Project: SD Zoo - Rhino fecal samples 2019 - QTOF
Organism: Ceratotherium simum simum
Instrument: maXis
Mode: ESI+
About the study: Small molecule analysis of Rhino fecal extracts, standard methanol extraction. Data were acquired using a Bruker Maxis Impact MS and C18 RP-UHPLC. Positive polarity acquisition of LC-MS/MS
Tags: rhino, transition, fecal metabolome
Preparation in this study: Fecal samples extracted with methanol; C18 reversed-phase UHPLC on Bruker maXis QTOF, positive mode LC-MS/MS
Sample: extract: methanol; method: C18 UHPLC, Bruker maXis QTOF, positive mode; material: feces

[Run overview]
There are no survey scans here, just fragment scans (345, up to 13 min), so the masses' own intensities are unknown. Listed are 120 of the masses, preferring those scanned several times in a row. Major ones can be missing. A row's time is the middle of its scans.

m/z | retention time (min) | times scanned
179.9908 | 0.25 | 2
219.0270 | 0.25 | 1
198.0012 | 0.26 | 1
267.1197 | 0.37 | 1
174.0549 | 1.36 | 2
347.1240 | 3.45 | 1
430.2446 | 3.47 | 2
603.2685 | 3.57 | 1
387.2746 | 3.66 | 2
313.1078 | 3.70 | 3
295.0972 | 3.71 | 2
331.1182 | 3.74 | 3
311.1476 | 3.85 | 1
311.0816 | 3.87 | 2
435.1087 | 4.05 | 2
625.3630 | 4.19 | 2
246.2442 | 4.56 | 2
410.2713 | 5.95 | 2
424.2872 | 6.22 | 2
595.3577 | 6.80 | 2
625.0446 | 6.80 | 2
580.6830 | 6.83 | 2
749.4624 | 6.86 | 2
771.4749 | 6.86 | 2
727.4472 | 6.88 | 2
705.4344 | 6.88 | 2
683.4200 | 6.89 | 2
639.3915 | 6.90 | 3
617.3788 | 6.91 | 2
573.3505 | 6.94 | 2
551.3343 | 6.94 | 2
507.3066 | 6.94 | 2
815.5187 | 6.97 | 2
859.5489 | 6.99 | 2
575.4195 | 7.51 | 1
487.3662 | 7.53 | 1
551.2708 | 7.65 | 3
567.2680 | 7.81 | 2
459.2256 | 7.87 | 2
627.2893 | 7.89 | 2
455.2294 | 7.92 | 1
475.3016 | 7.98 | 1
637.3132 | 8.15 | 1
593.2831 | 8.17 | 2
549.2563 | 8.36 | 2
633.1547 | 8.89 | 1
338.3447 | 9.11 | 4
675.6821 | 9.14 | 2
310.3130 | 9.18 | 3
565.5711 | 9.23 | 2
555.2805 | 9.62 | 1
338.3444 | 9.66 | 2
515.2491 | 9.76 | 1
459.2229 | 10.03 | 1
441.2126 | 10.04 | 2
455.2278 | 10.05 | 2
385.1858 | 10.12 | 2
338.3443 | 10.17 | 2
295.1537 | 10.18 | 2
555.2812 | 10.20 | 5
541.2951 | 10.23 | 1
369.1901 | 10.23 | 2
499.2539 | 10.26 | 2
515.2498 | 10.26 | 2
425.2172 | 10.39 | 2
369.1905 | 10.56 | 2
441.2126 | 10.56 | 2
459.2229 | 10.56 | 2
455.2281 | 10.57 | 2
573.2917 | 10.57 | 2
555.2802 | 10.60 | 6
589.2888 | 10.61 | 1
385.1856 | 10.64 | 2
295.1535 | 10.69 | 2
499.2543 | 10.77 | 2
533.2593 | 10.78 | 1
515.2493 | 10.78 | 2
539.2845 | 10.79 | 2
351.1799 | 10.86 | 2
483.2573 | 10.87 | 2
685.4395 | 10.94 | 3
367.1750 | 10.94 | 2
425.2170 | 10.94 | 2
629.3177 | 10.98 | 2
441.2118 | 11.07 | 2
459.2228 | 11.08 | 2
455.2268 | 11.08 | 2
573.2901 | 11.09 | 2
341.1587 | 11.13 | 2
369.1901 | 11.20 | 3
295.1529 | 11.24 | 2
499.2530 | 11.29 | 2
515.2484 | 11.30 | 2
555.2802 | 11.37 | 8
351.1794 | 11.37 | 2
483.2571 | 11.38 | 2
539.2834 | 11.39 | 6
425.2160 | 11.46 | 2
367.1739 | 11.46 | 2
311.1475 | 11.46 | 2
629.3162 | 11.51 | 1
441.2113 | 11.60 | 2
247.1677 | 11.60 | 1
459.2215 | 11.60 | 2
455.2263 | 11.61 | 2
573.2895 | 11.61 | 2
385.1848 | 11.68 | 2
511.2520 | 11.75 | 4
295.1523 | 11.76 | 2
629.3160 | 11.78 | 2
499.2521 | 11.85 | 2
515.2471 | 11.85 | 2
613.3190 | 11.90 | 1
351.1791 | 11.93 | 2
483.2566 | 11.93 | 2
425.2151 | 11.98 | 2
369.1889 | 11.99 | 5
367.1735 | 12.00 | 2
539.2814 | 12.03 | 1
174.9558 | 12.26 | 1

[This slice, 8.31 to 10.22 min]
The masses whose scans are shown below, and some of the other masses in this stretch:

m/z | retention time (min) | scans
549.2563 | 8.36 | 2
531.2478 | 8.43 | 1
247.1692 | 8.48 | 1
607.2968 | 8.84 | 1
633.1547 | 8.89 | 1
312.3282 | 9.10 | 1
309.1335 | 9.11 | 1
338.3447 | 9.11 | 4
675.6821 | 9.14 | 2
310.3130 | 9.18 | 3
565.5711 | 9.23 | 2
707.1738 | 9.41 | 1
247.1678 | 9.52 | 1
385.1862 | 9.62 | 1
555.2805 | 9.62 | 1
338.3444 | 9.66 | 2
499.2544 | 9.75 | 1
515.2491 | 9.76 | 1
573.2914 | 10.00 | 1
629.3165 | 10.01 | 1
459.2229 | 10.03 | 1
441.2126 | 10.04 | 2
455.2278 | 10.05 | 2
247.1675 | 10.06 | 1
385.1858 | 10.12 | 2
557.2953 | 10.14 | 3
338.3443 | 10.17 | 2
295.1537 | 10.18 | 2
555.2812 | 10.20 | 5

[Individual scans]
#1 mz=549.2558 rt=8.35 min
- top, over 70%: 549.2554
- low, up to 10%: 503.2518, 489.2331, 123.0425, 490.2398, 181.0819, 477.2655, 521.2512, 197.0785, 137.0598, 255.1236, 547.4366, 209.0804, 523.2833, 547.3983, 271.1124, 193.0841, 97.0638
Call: Precursor loses CH2O2 to 503.2518, C2H4O2 to 489.2331.

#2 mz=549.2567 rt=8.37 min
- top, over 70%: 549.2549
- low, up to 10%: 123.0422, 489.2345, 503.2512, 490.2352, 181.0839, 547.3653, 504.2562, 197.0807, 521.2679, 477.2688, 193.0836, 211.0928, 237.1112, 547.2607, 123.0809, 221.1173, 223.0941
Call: Precursor loses CH2O2 to 503.2512, C2H4O2 to 489.2345. Tentative formulas, best first: C26H37N4O9+, score 0.18.

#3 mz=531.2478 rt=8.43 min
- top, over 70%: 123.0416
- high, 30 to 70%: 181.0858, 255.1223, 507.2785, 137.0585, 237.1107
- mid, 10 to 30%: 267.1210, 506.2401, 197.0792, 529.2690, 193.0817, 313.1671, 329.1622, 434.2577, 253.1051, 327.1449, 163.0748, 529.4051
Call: Ion formula probably C25H39O12+. A better scan would help confirm this.

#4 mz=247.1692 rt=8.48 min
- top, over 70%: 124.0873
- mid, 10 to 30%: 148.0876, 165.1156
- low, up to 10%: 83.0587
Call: Ion formula probably C16H23O2+.

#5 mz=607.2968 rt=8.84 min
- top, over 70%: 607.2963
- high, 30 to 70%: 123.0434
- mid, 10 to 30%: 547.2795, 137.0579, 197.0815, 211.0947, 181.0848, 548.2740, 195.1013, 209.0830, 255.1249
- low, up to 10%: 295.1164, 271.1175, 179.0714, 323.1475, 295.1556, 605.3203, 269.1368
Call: Ion formula probably C36H39N4O5+. A better scan would help confirm this.
Peaks: 607.2963 = precursor; 271.1175 = C14H15N4O2+

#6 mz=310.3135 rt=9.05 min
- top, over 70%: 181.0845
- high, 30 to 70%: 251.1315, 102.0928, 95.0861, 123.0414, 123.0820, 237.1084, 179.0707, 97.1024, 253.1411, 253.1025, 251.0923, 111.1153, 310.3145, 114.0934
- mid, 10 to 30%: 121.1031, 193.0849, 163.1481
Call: Fragments with one fitting formula: 97.1024 C7H13+, 95.0861 C7H11+.

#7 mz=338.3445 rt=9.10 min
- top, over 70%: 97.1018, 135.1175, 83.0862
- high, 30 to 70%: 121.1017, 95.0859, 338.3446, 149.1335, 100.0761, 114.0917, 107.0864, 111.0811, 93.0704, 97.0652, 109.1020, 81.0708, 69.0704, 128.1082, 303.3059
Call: FA 22:1 amide, C22H43NO, [M+H]+ (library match). Class: fatty acid amide.
Peaks: 338.3446 = precursor; 303.3059 = C22H39+ (loss of H2O + NH3); 149.1335 = C11H17+; 135.1175 = C10H15+; 128.1082 = C7H14NO+; 121.1017 = C9H13+; 114.0917 = C6H12NO+; 111.0811 = C7H11O+; 109.1020 = C8H13+; 107.0864 = C8H11+; 100.0761 = C5H10NO+; 97.1018 = C7H13+; 97.0652 = C6H9O+; 95.0859 = C7H11+; 93.0704 = C7H9+; 83.0862 = C6H11+; 81.0708 = C6H9+; 69.0704 = C5H9+

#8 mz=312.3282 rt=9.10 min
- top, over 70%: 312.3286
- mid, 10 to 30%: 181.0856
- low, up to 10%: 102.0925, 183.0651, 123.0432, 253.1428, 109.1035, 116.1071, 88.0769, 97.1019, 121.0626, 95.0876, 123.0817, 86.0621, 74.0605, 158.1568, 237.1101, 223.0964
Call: Composition C20H42NO+; not identified further. A better scan would help confirm this.

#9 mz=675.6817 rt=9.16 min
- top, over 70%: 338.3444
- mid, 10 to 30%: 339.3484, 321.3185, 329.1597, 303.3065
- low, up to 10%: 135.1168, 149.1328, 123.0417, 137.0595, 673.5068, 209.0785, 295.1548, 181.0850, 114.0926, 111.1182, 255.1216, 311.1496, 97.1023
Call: Elutes with scan 7, and together they fit one molecule, C22H43NO, as [M+H]+ there and [2M+H]+ here. That would make the ion C44H87N2O2+.
Peaks: 338.3444 = C22H44NO+; 303.3065 = C22H39+; 149.1328 = C11H17+; 135.1168 = C10H15+; 114.0926 = C6H12NO+; 111.1182 = C8H15+; 97.1023 = C7H13+

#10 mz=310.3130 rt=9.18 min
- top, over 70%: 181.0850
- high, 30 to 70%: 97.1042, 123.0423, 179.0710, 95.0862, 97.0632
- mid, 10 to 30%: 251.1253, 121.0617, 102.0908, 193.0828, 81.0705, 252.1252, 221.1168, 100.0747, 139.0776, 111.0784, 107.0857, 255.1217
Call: Ion formula probably C20H40NO+. A better scan would help confirm this. Some main peaks are unassigned, so the spectrum may be mixed.

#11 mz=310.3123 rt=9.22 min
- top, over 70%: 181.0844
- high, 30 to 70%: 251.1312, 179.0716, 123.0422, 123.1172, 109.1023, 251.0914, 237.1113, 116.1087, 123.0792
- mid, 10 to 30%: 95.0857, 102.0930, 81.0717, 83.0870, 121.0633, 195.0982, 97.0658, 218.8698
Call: Ion formula probably C20H40NO+. A better scan would help confirm this. Some main peaks are unassigned, so the spectrum may be mixed.

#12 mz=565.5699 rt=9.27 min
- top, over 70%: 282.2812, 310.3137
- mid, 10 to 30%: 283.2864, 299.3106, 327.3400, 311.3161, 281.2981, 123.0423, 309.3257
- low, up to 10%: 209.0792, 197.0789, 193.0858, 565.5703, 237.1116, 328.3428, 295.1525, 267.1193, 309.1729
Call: Ion formula probably C36H73N2O2+. A better scan would help confirm this.

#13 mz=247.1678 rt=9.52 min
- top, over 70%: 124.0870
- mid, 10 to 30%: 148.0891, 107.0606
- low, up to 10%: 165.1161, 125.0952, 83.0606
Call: Ion formula probably C12H19N6+.
Peaks: 124.0870 = C6H10N3+ (loss of C6H9N3); 107.0606 = C6H7N2+ (loss of C6H12N4); 83.0606 = C4H7N2+ (loss of C8H12N4)

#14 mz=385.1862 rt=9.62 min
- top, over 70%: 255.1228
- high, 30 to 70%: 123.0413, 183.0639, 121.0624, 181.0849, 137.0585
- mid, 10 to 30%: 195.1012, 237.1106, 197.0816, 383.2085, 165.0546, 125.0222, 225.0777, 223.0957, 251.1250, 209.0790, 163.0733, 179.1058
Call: Reads as calcium adduct ion (CaC17H33N2O3S+).

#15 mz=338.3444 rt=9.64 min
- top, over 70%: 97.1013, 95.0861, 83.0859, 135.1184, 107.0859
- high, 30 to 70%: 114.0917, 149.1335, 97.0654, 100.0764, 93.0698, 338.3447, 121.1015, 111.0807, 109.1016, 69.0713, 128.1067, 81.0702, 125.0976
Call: C22H44NO+; most likely C22H43NO as [M+H]+. No structure assigned. Likely class: Fatty Acyls.
Peaks: 338.3447 = precursor; 149.1335 = C11H17+; 128.1067 = C7H14NO+; 121.1015 = C9H13+; 114.0917 = C6H12NO+; 111.0807 = C7H11O+; 109.1016 = C8H13+; 107.0859 = C8H11+; 100.0764 = C5H10NO+; 97.1013 = C7H13+; 97.0654 = C6H9O+; 95.0861 = C7H11+; 93.0698 = C7H9+; 83.0859 = C6H11+; 81.0702 = C6H9+

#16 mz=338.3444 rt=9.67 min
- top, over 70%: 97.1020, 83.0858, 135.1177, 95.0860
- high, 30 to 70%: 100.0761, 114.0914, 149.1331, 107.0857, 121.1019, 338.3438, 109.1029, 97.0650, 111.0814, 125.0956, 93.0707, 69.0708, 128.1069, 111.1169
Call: C22H44NO+; most likely C22H43NO as [M+H]+. No structure assigned. Likely class: Fatty Acyls.
Peaks: 338.3438 = precursor; 149.1331 = C11H17+; 135.1177 = C10H15+; 128.1069 = C7H14NO+; 125.0956 = C8H13O+; 121.1019 = C9H13+; 114.0914 = C6H12NO+; 111.1169 = C8H15+; 111.0814 = C7H11O+; 107.0857 = C8H11+; 100.0761 = C5H10NO+; 97.1020 = C7H13+; 97.0650 = C6H9O+; 95.0860 = C7H11+; 93.0707 = C7H9+; 83.0858 = C6H11+; 69.0708 = C5H9+

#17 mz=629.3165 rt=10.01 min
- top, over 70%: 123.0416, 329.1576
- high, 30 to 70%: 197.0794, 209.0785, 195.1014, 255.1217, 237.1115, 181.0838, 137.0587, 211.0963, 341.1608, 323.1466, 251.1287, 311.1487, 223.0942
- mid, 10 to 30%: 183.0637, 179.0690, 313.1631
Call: Tentative formulas, best first: C29H50NaO13+, score 0.09.

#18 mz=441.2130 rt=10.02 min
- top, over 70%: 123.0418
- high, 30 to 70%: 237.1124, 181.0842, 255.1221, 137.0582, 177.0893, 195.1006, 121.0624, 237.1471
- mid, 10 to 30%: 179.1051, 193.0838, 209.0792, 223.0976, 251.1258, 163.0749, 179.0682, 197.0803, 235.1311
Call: Tentative formulas, best first: C23H29N4O5+, score 0.11.

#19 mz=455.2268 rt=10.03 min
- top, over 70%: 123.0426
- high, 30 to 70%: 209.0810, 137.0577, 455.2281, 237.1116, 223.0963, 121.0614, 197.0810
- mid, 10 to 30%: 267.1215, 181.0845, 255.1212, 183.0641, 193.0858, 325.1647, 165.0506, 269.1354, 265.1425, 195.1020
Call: C21H36NaO9+; most likely C21H36O9 as [M+Na]+. No structure assigned. A better scan would help confirm this.
Peaks: 455.2281 = precursor; 269.1354 = C12H22NaO5+ (loss of C9H14O4); 223.0963 = C12H15O4+; 193.0858 = C11H13O3+

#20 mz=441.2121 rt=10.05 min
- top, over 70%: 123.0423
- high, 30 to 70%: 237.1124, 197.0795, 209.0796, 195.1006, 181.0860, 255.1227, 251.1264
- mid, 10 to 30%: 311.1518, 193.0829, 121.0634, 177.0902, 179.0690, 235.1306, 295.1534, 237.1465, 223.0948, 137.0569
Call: C20H34NaO9+; most likely C20H34O9 as [M+Na]+. No structure assigned. A better scan would help confirm this.
Peaks: 237.1465 = C12H22NaO3+; 223.0948 = C10H16NaO4+; 193.0829 = C9H14NaO3+; 177.0902 = C11H13O2+

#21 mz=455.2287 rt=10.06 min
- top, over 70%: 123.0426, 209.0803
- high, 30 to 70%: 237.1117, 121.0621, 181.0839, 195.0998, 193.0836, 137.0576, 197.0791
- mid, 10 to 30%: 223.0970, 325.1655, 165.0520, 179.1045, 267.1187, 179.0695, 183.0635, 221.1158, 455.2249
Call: C21H36NaO9+; most likely C21H36O9 as [M+Na]+. No structure assigned.
Peaks: 455.2249 = precursor; 325.1655 = C17H25O6+; 223.0970 = C12H15O4+; 193.0836 = C9H14NaO3+; 179.1045 = C9H16NaO2+

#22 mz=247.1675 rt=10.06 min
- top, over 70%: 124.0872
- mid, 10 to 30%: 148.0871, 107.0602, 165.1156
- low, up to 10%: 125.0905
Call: Ion formula probably C12H19N6+.
Peaks: 148.0871 = C8H10N3+ (loss of C4H9N3); 124.0872 = C6H10N3+ (loss of C6H9N3); 107.0602 = C6H7N2+ (loss of C6H12N4)

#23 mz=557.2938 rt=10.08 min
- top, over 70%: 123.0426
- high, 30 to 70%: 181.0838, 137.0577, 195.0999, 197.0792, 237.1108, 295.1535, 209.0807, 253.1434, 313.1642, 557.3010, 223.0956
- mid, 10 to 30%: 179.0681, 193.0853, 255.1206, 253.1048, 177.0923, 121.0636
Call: Tentative formulas, best first: C26H46NaO11+, score 0.14.

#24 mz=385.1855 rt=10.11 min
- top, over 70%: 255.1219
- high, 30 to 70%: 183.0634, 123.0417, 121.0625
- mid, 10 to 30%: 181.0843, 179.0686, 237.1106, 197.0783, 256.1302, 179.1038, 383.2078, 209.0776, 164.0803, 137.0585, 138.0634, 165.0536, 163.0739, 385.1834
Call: Ion formula probably C17H30NaO8+.
Peaks: 385.1834 = precursor; 179.1038 = C9H16NaO2+; 163.0739 = C8H12NaO2+

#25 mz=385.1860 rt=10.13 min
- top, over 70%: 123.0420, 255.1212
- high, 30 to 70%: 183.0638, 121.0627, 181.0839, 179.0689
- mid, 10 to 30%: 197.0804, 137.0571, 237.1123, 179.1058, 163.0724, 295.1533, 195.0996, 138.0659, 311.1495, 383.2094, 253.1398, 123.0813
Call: Reads as calcium adduct ion (CaC17H33N2O3S+).

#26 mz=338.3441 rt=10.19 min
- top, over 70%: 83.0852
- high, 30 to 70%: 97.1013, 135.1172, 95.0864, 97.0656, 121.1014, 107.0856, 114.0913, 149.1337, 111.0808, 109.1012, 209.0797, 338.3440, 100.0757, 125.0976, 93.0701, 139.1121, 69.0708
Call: C22H44NO+; most likely C22H43NO as [M+H]+. No structure assigned. Likely class: Fatty Acyls.
Peaks: 338.3440 = precursor; 149.1337 = C11H17+; 139.1121 = C9H15O+ (loss of C13H29N); 135.1172 = C10H15+; 121.1014 = C9H13+; 114.0913 = C6H12NO+; 111.0808 = C7H11O+; 109.1012 = C8H13+; 107.0856 = C8H11+; 100.0757 = C5H10NO+; 97.1013 = C7H13+; 97.0656 = C6H9O+; 95.0864 = C7H11+; 93.0701 = C7H9+; 83.0852 = C6H11+; 69.0708 = C5H9+

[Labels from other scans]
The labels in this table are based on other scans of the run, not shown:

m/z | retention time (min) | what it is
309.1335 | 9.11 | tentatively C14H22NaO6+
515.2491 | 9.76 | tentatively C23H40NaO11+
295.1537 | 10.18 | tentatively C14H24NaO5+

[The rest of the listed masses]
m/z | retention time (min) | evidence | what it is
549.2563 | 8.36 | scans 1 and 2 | unlabelled
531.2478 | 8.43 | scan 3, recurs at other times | tentatively C25H39O12+ (perhaps background, or a peak's tail)
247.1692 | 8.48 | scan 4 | tentatively C16H23O2+
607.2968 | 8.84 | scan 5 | tentatively C36H39N4O5+
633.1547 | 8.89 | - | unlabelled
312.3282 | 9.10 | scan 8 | probably C20H42NO+
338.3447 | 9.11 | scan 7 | putatively FA 22:1 amide, C22H43NO [M+H]+, usually a lab contaminant
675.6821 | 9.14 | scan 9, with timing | probably [2M+H]+ of the molecule that gives 338.3447 (putatively FA 22:1 amide), usually a lab contaminant
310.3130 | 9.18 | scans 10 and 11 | tentatively C20H40NO+ (the spectrum may be mixed)
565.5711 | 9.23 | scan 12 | tentatively C36H73N2O2+
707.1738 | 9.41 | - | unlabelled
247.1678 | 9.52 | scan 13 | tentatively C12H19N6+
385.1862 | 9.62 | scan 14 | probably a calcium adduct ion
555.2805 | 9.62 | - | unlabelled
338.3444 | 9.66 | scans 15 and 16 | probably C22H43NO [M+H]+
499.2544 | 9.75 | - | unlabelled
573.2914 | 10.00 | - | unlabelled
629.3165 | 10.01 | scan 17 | unlabelled
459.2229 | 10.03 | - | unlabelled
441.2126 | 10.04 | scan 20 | probably C20H34O9 [M+Na]+
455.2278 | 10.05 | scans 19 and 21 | probably C21H36O9 [M+Na]+
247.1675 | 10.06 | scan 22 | tentatively C12H19N6+
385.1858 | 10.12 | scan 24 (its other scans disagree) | tentatively C17H30NaO8+
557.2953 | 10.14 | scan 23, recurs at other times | unlabelled (perhaps background, or a peak's tail)
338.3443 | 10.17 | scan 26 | probably C22H43NO [M+H]+
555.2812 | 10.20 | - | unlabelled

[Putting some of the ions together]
- At 9.11 min, 2 masses probably come from one molecule, putatively FA 22:1 amide (C22H43NO), usually a lab contaminant: 338.3447 [M+H]+ and 675.6821 [2M+H]+.